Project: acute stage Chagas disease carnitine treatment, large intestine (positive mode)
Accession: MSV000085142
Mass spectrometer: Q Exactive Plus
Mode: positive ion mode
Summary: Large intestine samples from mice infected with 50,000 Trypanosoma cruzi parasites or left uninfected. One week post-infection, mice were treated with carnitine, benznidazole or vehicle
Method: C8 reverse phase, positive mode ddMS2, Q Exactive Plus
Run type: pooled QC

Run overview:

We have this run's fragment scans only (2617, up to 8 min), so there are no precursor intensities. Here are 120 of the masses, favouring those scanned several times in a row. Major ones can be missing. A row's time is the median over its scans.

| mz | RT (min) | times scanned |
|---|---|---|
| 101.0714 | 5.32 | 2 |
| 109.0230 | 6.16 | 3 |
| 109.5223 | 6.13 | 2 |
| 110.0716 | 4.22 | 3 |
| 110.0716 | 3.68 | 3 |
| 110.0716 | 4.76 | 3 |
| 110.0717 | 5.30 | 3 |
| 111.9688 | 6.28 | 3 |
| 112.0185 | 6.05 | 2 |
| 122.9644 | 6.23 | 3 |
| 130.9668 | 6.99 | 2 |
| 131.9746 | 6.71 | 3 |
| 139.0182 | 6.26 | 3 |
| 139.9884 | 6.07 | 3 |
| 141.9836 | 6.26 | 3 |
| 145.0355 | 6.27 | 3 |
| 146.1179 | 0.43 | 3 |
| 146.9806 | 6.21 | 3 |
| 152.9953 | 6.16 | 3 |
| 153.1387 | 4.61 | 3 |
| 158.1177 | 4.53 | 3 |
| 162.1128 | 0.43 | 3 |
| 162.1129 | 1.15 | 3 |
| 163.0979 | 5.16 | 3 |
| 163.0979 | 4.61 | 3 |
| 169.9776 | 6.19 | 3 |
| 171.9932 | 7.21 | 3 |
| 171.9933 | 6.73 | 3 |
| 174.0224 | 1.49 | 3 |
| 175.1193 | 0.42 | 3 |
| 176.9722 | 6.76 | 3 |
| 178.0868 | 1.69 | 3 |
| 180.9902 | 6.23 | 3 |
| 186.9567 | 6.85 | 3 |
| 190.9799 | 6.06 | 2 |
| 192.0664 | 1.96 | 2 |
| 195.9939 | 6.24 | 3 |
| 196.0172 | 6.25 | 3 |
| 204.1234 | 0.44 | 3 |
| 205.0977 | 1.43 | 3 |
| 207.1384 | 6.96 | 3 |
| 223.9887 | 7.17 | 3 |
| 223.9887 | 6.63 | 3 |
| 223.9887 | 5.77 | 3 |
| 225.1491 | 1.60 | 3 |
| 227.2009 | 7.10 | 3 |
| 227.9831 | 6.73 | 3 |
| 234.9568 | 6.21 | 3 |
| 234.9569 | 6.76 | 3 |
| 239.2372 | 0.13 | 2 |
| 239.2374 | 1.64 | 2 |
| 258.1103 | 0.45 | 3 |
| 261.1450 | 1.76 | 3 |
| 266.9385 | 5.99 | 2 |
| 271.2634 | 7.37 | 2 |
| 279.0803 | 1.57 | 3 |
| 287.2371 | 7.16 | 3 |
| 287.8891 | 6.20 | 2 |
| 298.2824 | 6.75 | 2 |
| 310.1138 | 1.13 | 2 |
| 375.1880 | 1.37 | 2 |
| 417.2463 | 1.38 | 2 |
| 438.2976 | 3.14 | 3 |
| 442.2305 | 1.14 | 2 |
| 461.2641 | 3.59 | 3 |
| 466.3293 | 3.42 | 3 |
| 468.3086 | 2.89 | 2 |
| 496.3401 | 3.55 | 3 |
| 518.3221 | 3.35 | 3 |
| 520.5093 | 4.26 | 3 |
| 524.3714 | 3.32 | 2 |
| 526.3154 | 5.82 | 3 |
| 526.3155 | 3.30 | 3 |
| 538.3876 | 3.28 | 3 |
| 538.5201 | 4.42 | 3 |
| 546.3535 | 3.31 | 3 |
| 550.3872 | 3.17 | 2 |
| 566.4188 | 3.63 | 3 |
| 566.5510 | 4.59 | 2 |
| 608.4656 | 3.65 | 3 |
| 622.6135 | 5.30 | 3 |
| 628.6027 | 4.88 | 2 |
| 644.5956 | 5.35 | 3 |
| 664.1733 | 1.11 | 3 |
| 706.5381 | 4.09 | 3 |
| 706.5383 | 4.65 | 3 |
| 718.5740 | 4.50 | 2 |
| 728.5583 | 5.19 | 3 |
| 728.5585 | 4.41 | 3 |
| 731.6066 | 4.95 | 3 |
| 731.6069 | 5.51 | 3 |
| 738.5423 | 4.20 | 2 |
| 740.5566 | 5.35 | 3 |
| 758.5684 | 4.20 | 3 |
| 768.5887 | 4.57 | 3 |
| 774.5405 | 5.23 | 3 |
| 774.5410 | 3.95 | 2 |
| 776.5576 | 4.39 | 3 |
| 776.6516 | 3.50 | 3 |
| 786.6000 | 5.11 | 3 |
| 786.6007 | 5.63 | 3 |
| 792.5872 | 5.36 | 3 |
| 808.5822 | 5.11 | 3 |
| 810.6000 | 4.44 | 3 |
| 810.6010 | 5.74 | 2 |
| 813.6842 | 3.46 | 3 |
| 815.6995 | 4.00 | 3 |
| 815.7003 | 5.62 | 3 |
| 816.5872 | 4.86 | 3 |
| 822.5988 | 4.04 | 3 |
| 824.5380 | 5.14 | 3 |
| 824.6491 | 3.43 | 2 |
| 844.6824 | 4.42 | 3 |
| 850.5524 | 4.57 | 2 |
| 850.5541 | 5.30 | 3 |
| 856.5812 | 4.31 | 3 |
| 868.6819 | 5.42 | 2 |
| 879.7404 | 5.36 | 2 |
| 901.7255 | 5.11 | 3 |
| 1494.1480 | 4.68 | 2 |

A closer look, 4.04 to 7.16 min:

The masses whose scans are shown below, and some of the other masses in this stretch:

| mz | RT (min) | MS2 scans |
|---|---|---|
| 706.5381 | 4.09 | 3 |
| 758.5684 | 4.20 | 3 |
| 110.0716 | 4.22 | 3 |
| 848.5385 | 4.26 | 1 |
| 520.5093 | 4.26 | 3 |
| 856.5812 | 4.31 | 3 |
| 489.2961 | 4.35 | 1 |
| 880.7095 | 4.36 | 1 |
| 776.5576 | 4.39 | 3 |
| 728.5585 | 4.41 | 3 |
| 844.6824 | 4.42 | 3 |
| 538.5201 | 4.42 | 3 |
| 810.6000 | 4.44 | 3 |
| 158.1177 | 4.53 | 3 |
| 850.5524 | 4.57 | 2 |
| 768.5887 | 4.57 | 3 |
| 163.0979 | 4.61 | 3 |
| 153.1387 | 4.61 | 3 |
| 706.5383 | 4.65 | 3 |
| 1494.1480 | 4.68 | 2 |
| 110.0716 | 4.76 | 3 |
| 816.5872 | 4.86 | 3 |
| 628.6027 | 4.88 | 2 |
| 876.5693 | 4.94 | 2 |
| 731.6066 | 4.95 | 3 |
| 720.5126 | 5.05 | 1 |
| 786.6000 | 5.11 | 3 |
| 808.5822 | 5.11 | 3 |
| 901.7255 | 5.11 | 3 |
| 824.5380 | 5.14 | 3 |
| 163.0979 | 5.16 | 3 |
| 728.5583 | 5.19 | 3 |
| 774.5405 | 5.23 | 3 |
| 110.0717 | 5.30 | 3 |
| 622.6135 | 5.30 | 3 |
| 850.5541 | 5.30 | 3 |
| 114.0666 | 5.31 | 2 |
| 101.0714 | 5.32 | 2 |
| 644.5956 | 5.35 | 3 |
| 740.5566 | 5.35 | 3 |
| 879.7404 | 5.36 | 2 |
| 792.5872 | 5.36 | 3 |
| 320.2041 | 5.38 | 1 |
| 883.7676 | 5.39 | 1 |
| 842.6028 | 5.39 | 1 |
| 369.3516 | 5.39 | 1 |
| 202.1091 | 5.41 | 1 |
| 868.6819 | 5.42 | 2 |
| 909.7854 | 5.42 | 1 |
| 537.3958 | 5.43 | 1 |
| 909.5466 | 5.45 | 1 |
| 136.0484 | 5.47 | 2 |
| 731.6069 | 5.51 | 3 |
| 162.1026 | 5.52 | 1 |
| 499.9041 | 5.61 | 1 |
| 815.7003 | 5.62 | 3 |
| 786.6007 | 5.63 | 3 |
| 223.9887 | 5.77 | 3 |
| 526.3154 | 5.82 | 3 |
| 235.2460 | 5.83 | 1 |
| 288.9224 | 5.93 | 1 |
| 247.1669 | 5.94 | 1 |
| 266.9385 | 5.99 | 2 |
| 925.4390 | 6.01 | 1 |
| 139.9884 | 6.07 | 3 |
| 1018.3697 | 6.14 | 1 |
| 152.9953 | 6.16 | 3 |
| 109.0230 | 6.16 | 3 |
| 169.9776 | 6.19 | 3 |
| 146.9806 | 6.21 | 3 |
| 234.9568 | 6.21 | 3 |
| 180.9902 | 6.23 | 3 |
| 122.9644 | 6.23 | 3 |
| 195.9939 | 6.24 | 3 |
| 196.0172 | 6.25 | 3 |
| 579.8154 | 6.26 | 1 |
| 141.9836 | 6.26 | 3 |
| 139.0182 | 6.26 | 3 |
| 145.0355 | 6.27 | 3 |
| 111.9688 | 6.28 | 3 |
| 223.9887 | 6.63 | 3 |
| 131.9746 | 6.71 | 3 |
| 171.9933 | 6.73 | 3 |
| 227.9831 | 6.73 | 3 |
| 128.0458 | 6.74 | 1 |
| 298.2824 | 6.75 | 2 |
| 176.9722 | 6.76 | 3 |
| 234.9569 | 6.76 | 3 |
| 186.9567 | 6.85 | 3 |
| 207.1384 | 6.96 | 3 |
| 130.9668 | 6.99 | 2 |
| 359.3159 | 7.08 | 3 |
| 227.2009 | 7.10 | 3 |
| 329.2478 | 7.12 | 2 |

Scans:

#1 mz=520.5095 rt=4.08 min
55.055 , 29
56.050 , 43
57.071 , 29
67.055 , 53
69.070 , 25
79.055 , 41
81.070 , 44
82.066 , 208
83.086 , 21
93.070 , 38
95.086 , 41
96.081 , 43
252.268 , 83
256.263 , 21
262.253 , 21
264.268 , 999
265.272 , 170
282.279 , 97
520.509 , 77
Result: The fragments point to ceramide: Cer 18:1;O2/16:0, C34H67NO3, [M+H-H2O]+.
Fragment ions:
- 520.509 precursor
- 282.279 C18H36NO+
- 264.268 C18H34N+
- 252.268 C17H34N+
- 96.081 C6H10N+
- 95.086 C7H11+
- 82.066 C5H8N+
- 81.070 C6H9+
- 79.055 C6H7+
- 67.055 C5H7+
- 56.050 C3H6N+

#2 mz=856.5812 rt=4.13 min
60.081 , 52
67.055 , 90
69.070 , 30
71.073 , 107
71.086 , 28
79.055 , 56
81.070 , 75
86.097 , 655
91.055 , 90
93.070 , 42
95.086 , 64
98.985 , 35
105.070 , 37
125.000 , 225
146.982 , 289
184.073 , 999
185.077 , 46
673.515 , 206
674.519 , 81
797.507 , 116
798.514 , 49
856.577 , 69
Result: Composition C48H84NNaO8P+; not identified further. Estimated probability 0.92.
Fragment ions:
- 856.577 precursor
- 797.507 C45H75NaO8P+ loss of C3H9N
- 146.982 C2H5NaO4P+
- 95.086 C7H11+
- 93.070 C7H9+
- 91.055 C7H7+
- 86.097 C5H12N+
- 81.070 C6H9+
- 79.055 C6H7+
- 67.055 C5H7+
- 60.081 C3H10N+

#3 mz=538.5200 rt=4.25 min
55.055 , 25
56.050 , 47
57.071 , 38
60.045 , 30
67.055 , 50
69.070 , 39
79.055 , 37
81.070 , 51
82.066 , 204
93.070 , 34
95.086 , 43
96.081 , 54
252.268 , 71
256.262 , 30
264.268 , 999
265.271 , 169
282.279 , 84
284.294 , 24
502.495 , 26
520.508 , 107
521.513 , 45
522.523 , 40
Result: ceramide; Cer 18:1;O2/16:0; C34H67NO3; [M+H]+. Double-bond positions are not determined.
Fragment ions:
- 520.508 C34H66NO2+ loss of H2O
- 282.279 C18H36NO+
- 264.268 C18H34N+
- 252.268 C17H34N+
- 96.081 C6H10N+
- 95.086 C7H11+
- 82.066 C5H8N+
- 81.070 C6H9+
- 67.055 C5H7+
- 56.050 C3H6N+

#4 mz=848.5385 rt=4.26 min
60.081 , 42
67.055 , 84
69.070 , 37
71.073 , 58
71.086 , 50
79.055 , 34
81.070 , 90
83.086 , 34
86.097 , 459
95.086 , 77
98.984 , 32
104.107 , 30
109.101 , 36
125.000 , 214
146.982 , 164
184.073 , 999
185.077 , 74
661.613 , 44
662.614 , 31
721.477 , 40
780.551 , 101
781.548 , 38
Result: Low-mass fragments fit 95.086 C7H11+, 86.097 C5H12N+, 81.070 C6H9+, 67.055 C5H7+. No confident formula. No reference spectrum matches.

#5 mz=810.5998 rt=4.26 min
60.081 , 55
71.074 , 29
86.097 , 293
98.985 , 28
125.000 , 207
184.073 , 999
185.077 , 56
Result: Lipid: PC 38:4 (C46H84NO8P, [M+H]+).
Fragment ions:
- 184.073 C5H15NO4P+
- 125.000 C2H6O4P+
- 86.097 C5H12N+
- 60.081 C3H10N+

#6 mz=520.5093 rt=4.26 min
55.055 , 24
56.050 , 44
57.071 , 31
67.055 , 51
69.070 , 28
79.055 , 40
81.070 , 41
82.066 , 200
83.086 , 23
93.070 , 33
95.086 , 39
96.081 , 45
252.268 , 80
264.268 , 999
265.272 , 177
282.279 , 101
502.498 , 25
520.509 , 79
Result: Level 3: Cer 18:1;O2/16:0 | C34H67NO3 | [M+H-H2O]+.
Fragment ions:
- 520.509 precursor
- 282.279 C18H36NO+
- 264.268 C18H34N+
- 252.268 C17H34N+
- 96.081 C6H10N+
- 82.066 C5H8N+
- 81.070 C6H9+
- 79.055 C6H7+
- 67.055 C5H7+
- 56.050 C3H6N+

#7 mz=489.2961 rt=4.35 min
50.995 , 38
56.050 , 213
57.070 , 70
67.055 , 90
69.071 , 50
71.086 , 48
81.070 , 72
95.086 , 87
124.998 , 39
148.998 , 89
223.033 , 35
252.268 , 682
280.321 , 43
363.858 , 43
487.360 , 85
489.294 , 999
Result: Composition C23H47NaO7P+; not identified further. This scan alone may not settle the call.

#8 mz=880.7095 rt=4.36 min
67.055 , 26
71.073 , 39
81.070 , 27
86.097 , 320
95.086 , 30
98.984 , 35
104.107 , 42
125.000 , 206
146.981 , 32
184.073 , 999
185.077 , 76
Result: Tentatively the lipid PC O-44:5 (C52H96NO7P, [M+H]+). What was isolated is the M+2 isotope of that ion. Estimated probability 0.64.

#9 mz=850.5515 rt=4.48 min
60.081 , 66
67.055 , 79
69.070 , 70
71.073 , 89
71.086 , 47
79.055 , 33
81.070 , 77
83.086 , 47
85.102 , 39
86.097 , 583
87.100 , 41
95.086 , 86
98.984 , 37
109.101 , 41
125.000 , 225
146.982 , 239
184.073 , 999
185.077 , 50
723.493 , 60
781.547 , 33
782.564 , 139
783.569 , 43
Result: Low-mass fragments fit 95.086 C7H11+, 86.097 C5H12N+, 81.070 C6H9+, 69.070 C5H9+, 67.055 C5H7+, 60.081 C3H10N+. No confident formula. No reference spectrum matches.

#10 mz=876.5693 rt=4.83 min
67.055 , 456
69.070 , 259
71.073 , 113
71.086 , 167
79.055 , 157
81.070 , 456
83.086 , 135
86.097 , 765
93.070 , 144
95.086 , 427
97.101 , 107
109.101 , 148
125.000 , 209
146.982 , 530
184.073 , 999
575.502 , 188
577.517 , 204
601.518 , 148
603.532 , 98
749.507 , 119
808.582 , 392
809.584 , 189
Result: Low-mass fragments fit 109.101 C8H13+, 97.101 C7H13+, 95.086 C7H11+, 93.070 C7H9+, 86.097 C5H12N+, 83.086 C6H11+, 81.070 C6H9+, 79.055 C6H7+, 71.086 C5H11+, 69.070 C5H9+, 67.055 C5H7+. No confident formula. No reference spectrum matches.

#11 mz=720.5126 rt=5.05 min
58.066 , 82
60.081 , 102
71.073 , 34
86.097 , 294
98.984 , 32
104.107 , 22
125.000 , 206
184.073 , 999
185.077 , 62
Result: Low-mass fragments fit 86.097 C5H12N+, 60.081 C3H10N+, 58.066 C3H8N+. No confident formula. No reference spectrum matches.

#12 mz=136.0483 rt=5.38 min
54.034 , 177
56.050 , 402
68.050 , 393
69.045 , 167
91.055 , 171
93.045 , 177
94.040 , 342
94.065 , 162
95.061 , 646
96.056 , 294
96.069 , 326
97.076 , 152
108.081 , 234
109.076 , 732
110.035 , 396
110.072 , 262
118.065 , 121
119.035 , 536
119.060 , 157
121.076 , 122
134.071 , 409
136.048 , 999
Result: Low-mass fragments fit 96.056 C4H6N3+, 94.040 C4H4N3+, 69.045 C3H5N2+, 68.050 C4H6N+, 56.050 C3H6N+, 54.034 C3H4N+. No confident formula. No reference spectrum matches.

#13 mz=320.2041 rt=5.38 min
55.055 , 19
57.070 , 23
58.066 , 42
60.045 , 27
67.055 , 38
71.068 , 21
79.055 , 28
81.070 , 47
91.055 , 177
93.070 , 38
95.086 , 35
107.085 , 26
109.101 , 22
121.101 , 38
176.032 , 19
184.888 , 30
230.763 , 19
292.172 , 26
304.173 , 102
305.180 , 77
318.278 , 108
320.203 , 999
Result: Low-mass fragments fit 121.101 C9H13+, 109.101 C8H13+, 107.085 C8H11+, 95.086 C7H11+, 93.070 C7H9+, 91.055 C7H7+, 81.070 C6H9+, 79.055 C6H7+, 67.055 C5H7+, 60.045 C2H6NO+, 58.066 C3H8N+, 57.070 C4H9+, 55.055 C4H7+. No confident formula. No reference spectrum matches.

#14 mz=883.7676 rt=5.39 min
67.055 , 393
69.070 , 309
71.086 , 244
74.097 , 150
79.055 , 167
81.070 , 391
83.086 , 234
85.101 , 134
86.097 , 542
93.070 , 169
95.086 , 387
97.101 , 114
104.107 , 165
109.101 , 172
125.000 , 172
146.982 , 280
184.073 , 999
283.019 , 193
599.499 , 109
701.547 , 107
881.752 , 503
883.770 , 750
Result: Low-mass fragments fit 109.101 C8H13+, 104.107 C5H14NO+, 97.101 C7H13+, 95.086 C7H11+, 93.070 C7H9+, 86.097 C5H12N+, 85.101 C6H13+, 83.086 C6H11+, 81.070 C6H9+, 79.055 C6H7+, 74.097 C4H12N+, 71.086 C5H11+, 69.070 C5H9+, 67.055 C5H7+. No confident formula. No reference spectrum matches.

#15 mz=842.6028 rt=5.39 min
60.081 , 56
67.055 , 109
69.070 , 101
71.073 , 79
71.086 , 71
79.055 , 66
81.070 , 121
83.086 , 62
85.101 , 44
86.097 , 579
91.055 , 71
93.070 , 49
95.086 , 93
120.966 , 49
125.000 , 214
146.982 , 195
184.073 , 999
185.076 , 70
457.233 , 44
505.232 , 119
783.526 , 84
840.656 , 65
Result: Ion formula probably C48H86NNaO7P+. Another ion of the same compound would help confirm this. Estimated probability 0.71.
Fragment ions:
- 505.232 C25H39NaO7P+
- 457.233 C21H39NaO7P+
- 146.982 C2H5NaO4P+
- 95.086 C7H11+
- 93.070 C7H9+
- 91.055 C7H7+
- 86.097 C5H12N+
- 85.101 C6H13+
- 83.086 C6H11+
- 81.070 C6H9+
- 79.055 C6H7+
- 71.086 C5H11+
- 69.070 C5H9+
- 67.055 C5H7+
- 60.081 C3H10N+

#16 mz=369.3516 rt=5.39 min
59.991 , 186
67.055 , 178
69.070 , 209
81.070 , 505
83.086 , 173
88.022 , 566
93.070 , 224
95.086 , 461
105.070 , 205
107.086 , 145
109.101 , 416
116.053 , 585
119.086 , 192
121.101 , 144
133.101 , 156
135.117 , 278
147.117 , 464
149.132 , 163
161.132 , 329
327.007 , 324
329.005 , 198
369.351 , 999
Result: Composition C27H45+; not identified further. Estimated probability 1.00.
Ranked candidates:
- Cholestan-3-One, CC(C)CCCC(C)C1CCC2C3CCC4CC(=O)CCC4(C)C3CCC12C as [M+H-H2O]+ 0.09
- 5-beta-cholestan-3-beta,6-beta-diol, CC(C)CCCC(C)C1CCC2C3CC(O)C4CC(O)CCC4(C)C3CCC12C as [M+H-2H2O]+ 0.07
- CC(C)CCCC(C)C1CCC2C3CCC4CC(O)CC(O)C4(C)C3CCC12C as [M+H-2H2O]+ 0.06
- 5beta-cholestane-3alpha,7alpha-diol, CC(C)CCCC(C)C1CCC2C3C(O)CC4CC(O)CCC4(C)C3CCC12C as [M+H-2H2O]+ 0.05
- 5alpha-Hydroxycholesterol, CC(C)CCCC(C)C1CCC2C3CCC4(O)CC(O)CCC4(C)C3CCC12C as [M+H-2H2O]+ 0.04
- other 0.69
Fragment ions:
- 369.351 precursor
- 161.132 C12H17+
- 149.132 C11H17+
- 147.117 C11H15+
- 135.117 C10H15+
- 133.101 C10H13+
- 121.101 C9H13+
- 119.086 C9H11+
- 109.101 C8H13+
- 107.086 C8H11+
- 105.070 C8H9+
- 95.086 C7H11+
- 93.070 C7H9+
- 83.086 C6H11+
- 81.070 C6H9+
- 69.070 C5H9+
- 67.055 C5H7+

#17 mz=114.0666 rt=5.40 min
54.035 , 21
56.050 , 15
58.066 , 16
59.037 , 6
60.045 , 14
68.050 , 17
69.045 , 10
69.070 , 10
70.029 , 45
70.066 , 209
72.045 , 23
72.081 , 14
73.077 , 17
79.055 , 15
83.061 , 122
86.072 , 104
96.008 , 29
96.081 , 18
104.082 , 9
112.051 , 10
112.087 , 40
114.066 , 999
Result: Composition C4H8N3O+; not identified further.

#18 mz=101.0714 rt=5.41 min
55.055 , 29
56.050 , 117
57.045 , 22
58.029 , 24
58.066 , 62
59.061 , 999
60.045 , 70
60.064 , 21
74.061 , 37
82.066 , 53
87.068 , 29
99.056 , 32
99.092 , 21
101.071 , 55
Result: Likely formula C4H8N2O ([M+H]+, ion C4H9N2O+). Estimated probability 0.81.
Fragment ions:
- 101.071 precursor
- 60.045 C2H6NO+ loss of C2H3N
- 59.061 C2H7N2+ loss of C2H2O
- 58.066 C3H8N+ loss of HNCO
- 56.050 C3H6N+ loss of CH3NO

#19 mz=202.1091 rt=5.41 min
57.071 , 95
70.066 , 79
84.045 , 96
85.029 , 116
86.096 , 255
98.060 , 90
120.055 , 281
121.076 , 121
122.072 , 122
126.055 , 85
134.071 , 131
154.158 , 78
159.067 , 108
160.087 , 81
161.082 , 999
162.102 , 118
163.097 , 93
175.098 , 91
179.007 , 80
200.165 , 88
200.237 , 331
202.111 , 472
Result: Ion formula probably C10H12N5+. This scan alone may not settle the call. Estimated probability 0.80.
Fragment ions:
- 202.111 precursor
- 175.098 C9H11N4+ loss of HCN
- 163.097 C8H11N4+ loss of C2HN
- 162.102 C9H12N3+ loss of CN2
- 161.082 C8H9N4+ loss of C2H3N
- 160.087 C9H10N3+ loss of CH2N2
- 159.067 C8H7N4+ loss of C2H5N
- 134.071 C7H8N3+ loss of C3H4N2
- 122.072 C6H8N3+ loss of C4H4N2
- 121.076 C7H9N2+ loss of C3H3N3
- 120.055 C6H6N3+ loss of C4H6N2
- 70.066 C4H8N+
- 57.071 C4H9+

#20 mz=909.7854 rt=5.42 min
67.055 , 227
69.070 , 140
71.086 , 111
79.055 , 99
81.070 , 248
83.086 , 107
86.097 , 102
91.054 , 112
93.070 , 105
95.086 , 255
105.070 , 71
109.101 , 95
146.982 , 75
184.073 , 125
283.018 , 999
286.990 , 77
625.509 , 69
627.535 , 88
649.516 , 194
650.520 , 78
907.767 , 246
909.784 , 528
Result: Low-mass fragments fit 109.101 C8H13+, 105.070 C8H9+, 95.086 C7H11+, 93.070 C7H9+, 91.054 C7H7+, 86.097 C5H12N+, 83.086 C6H11+, 81.070 C6H9+, 79.055 C6H7+, 71.086 C5H11+, 69.070 C5H9+, 67.055 C5H7+. No confident formula. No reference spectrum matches.

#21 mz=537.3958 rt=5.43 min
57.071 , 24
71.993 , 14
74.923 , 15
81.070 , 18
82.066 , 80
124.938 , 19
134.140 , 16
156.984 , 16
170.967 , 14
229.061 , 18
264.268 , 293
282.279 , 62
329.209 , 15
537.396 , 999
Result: Low-mass fragments fit 82.066 C5H8N+, 81.070 C6H9+, 57.071 C4H9+. No confident formula. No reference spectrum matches.

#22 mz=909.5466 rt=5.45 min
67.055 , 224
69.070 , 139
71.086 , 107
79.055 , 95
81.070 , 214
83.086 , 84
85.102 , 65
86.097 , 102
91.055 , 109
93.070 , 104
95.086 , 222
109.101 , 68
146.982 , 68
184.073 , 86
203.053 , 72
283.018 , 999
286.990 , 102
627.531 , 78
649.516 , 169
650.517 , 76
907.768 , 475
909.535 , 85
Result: Low-mass fragments fit 109.101 C8H13+, 95.086 C7H11+, 93.070 C7H9+, 91.055 C7H7+, 86.097 C5H12N+, 85.102 C6H13+, 83.086 C6H11+, 81.070 C6H9+, 79.055 C6H7+, 71.086 C5H11+, 69.070 C5H9+, 67.055 C5H7+. No confident formula. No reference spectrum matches.

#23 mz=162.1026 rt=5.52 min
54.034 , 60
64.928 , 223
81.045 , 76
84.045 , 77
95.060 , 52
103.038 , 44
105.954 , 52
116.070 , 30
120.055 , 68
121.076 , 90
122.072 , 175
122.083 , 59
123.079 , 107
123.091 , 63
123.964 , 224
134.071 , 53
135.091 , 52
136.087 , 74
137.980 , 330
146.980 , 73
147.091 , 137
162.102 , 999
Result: Ion formula probably C9H12N3+. The call may need more than this one scan.

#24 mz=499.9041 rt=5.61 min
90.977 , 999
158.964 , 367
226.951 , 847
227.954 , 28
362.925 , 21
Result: Likely inorganic or metal-containing ion. Estimated probability 0.80.

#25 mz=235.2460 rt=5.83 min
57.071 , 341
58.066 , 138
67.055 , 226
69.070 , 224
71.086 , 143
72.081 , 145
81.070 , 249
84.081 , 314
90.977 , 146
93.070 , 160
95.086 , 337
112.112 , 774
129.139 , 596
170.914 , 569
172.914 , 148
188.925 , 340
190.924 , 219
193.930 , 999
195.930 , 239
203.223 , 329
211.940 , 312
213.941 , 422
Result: No confident formula. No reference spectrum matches.

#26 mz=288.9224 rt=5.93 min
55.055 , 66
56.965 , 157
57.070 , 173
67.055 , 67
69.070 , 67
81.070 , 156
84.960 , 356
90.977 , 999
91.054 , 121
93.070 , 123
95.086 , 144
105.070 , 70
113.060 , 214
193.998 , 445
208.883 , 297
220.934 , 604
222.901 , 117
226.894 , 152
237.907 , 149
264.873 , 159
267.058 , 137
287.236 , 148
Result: Low-mass fragments fit 81.070 C6H9+, 69.070 C5H9+, 67.055 C5H7+, 57.070 C4H9+, 55.055 C4H7+. No confident formula. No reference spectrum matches.

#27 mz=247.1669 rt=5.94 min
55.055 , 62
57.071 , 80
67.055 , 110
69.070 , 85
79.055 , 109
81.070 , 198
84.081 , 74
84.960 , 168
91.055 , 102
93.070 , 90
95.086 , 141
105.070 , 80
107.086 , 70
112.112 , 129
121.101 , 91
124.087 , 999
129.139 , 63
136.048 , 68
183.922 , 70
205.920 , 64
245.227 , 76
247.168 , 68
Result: Ion formula probably C12H19N6+. This scan alone may not settle the call. Estimated probability 0.83.
Fragment ions:
- 247.168 precursor
- 124.087 C6H10N3+
- 112.112 C7H14N+
- 107.086 C8H11+
- 105.070 C8H9+
- 95.086 C7H11+
- 93.070 C7H9+
- 91.055 C7H7+
- 84.081 C5H10N+
- 81.070 C6H9+
- 79.055 C6H7+
- 69.070 C5H9+
- 67.055 C5H7+
- 57.071 C4H9+
- 55.055 C4H7+

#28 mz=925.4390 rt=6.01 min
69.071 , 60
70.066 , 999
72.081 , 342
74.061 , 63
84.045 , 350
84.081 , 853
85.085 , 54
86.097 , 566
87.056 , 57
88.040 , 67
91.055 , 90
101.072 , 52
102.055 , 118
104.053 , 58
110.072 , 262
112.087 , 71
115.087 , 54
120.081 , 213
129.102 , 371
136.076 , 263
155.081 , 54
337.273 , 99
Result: Low-mass fragments fit 120.081 C8H10N+, 115.087 C5H11N2O+, 110.072 C5H8N3+, 102.055 C4H8NO2+, 101.072 C4H9N2O+, 91.055 C7H7+, 88.040 C3H6NO2+, 87.056 C3H7N2O+, 86.097 C5H12N+, 84.081 C5H10N+, 84.045 C4H6NO+, 74.061 C3H8NO+, 72.081 C4H10N+, 70.066 C4H8N+, 69.071 C5H9+. No confident formula. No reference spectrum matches.

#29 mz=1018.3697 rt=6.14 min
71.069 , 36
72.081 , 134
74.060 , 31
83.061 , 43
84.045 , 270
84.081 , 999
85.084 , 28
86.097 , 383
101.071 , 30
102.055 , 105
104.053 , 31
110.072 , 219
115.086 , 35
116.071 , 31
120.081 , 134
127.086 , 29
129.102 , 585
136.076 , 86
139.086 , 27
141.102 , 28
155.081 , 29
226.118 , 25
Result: Low-mass fragments fit 120.081 C8H10N+, 110.072 C5H8N3+, 102.055 C4H8NO2+, 86.097 C5H12N+, 84.081 C5H10N+, 84.045 C4H6NO+, 72.081 C4H10N+. No confident formula. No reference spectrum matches.

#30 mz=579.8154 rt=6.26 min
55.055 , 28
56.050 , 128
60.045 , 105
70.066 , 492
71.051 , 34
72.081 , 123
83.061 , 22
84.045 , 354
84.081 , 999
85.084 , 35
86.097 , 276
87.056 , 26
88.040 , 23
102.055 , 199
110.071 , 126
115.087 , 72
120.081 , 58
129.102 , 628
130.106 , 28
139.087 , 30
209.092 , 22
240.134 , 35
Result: Low-mass fragments fit 120.081 C8H10N+, 115.087 C5H11N2O+, 110.071 C5H8N3+, 102.055 C4H8NO2+, 86.097 C5H12N+, 84.081 C5H10N+, 84.045 C4H6NO+, 72.081 C4H10N+, 70.066 C4H8N+, 60.045 C2H6NO+, 56.050 C3H6N+. No confident formula. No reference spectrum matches.

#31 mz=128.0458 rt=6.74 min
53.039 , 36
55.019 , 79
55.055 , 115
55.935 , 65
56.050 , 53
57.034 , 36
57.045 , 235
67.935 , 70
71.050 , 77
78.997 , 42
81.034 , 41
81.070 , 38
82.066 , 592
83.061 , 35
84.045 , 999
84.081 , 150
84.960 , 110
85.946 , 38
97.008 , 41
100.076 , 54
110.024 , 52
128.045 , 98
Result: Ion formula probably C4H6N3O2+.

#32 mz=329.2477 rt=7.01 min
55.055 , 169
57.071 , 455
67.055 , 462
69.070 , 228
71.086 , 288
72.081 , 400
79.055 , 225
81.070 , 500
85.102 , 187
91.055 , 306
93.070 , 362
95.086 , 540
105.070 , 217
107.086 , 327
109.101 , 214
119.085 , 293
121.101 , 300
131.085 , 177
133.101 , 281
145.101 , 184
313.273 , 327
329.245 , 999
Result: Low-mass fragments fit 145.101 C11H13+, 131.085 C10H11+, 121.101 C9H13+, 119.085 C9H11+, 109.101 C8H13+, 107.086 C8H11+, 105.070 C8H9+, 95.086 C7H11+, 93.070 C7H9+, 91.055 C7H7+, 85.102 C6H13+, 81.070 C6H9+, 79.055 C6H7+, 72.081 C4H10N+, 71.086 C5H11+, 69.070 C5H9+, 67.055 C5H7+, 57.071 C4H9+, 55.055 C4H7+. No confident formula. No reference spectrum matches.

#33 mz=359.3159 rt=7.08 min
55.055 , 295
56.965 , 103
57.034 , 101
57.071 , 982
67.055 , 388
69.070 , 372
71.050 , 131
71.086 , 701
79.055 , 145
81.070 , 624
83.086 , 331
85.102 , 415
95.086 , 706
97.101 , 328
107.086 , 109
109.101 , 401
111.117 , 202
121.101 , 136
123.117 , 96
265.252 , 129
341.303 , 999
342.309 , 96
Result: Likely formula C21H42O4 ([M+H]+, ion C21H43O4+). Estimated probability 0.97. Likely class: Glycerolipids.
Fragment ions:
- 123.117 C9H15+
- 121.101 C9H13+
- 111.117 C8H15+
- 109.101 C8H13+
- 107.086 C8H11+
- 97.101 C7H13+
- 95.086 C7H11+
- 85.102 C6H13+
- 83.086 C6H11+
- 81.070 C6H9+
- 79.055 C6H7+
- 71.086 C5H11+
- 71.050 C4H7O+
- 69.070 C5H9+
- 67.055 C5H7+
- 57.071 C4H9+
- 57.034 C3H5O+
- 55.055 C4H7+

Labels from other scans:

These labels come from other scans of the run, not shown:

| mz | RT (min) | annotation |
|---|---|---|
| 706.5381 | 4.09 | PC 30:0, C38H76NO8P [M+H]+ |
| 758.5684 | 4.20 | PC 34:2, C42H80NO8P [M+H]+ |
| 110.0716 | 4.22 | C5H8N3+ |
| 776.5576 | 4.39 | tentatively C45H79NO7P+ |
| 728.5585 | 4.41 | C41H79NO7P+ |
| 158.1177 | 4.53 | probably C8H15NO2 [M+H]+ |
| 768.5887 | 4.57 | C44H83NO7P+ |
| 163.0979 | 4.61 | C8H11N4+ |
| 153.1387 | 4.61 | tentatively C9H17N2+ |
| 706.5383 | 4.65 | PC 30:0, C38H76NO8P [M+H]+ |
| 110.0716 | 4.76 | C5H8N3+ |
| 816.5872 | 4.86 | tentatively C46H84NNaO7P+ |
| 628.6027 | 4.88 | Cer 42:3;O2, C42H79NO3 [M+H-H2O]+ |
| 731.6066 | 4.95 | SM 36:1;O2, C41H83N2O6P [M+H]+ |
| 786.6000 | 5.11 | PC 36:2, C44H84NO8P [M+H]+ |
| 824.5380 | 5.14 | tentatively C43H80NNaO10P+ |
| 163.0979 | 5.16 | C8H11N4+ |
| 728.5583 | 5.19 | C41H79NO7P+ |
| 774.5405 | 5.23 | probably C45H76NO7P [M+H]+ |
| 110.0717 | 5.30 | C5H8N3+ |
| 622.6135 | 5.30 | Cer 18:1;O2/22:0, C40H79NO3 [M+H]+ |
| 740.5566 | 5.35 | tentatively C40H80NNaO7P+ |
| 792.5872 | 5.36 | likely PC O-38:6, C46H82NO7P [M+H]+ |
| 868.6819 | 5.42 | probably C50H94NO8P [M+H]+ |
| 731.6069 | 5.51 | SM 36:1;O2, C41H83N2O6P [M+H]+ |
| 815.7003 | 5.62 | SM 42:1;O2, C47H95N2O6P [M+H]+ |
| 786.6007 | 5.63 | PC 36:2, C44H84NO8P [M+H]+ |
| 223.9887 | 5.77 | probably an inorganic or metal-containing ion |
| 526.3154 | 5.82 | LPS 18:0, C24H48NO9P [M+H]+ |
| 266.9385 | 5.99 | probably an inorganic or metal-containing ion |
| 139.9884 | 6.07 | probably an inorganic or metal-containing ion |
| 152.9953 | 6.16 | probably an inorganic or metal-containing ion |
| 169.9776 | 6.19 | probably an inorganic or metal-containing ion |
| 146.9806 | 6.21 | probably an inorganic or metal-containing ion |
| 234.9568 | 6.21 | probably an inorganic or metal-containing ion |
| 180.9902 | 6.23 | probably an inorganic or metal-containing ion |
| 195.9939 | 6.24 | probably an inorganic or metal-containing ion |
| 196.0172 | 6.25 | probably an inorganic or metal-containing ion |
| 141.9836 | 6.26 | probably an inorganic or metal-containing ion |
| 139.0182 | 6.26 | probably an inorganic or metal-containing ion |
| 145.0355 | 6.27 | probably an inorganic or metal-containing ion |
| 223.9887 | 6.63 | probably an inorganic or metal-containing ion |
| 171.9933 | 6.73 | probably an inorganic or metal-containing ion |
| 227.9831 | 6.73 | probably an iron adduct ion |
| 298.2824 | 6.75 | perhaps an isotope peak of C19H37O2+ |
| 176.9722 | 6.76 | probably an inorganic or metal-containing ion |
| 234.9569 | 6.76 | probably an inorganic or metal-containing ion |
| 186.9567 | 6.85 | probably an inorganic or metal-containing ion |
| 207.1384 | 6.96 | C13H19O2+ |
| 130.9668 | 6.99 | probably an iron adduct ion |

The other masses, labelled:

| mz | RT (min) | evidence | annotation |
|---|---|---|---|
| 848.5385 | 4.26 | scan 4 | not assigned |
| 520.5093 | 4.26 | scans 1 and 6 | Cer 18:1;O2/16:0, C34H67NO3 [M+H-H2O]+ |
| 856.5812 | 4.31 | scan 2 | C48H84NNaO8P+ |
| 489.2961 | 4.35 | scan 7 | probably C23H47NaO7P+ |
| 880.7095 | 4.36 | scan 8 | perhaps an isotope peak of C52H97NO7P+ |
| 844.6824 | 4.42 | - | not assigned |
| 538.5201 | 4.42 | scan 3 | Cer 18:1;O2/16:0, C34H67NO3 [M+H]+ |
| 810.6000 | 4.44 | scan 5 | PC 38:4, C46H84NO8P [M+H]+ |
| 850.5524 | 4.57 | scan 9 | not assigned |
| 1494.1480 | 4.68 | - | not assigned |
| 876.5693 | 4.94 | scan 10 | not assigned |
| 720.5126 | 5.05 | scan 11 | not assigned |
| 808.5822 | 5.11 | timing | probably [M+Na]+ of the molecule that gives 786.6000 (PC 36:2) |
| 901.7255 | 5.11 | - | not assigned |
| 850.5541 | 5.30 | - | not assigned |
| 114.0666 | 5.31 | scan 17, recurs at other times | probably C4H8N3O+ (perhaps background, or a peak's tail) |
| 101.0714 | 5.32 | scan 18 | probably C4H8N2O [M+H]+ |
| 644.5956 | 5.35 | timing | probably [M+Na]+ of the molecule that gives 622.6135 (Cer 18:1;O2/22:0) |
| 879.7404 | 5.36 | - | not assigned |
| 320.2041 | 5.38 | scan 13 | not assigned |
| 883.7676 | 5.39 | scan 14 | not assigned |
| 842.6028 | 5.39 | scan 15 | tentatively C48H86NNaO7P+ |
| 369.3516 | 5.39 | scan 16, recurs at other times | C27H45+ (perhaps background, or a peak's tail) |
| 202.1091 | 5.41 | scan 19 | tentatively C10H12N5+ |
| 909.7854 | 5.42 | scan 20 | not assigned |
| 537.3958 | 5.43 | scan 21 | not assigned |
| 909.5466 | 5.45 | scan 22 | not assigned |
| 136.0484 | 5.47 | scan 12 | not assigned |
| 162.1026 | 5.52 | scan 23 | tentatively C9H12N3+ |
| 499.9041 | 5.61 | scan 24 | probably an inorganic or metal-containing ion |
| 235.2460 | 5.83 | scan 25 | not assigned |
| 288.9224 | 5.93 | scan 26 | not assigned |
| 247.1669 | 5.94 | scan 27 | tentatively C12H19N6+ |
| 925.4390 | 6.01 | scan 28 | not assigned |
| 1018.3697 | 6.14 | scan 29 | not assigned |
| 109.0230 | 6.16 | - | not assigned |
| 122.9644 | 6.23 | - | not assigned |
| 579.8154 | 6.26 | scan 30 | not assigned |
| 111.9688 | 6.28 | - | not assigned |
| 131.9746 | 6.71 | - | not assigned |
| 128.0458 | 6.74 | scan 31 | tentatively C4H6N3O2+ |
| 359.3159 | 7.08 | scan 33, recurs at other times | probably C21H42O4 [M+H]+ (perhaps background, or a peak's tail) |
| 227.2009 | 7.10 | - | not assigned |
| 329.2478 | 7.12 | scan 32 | not assigned |

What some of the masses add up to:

- At 5.11 min, 2 masses probably come from one molecule, PC 36:2 (C44H84NO8P): 786.6000 [M+H]+ and 808.5822 [M+Na]+.
- At 5.30 min, 2 masses probably come from one molecule, Cer 18:1;O2/22:0 (C40H79NO3): 622.6135 [M+H]+ and 644.5956 [M+Na]+.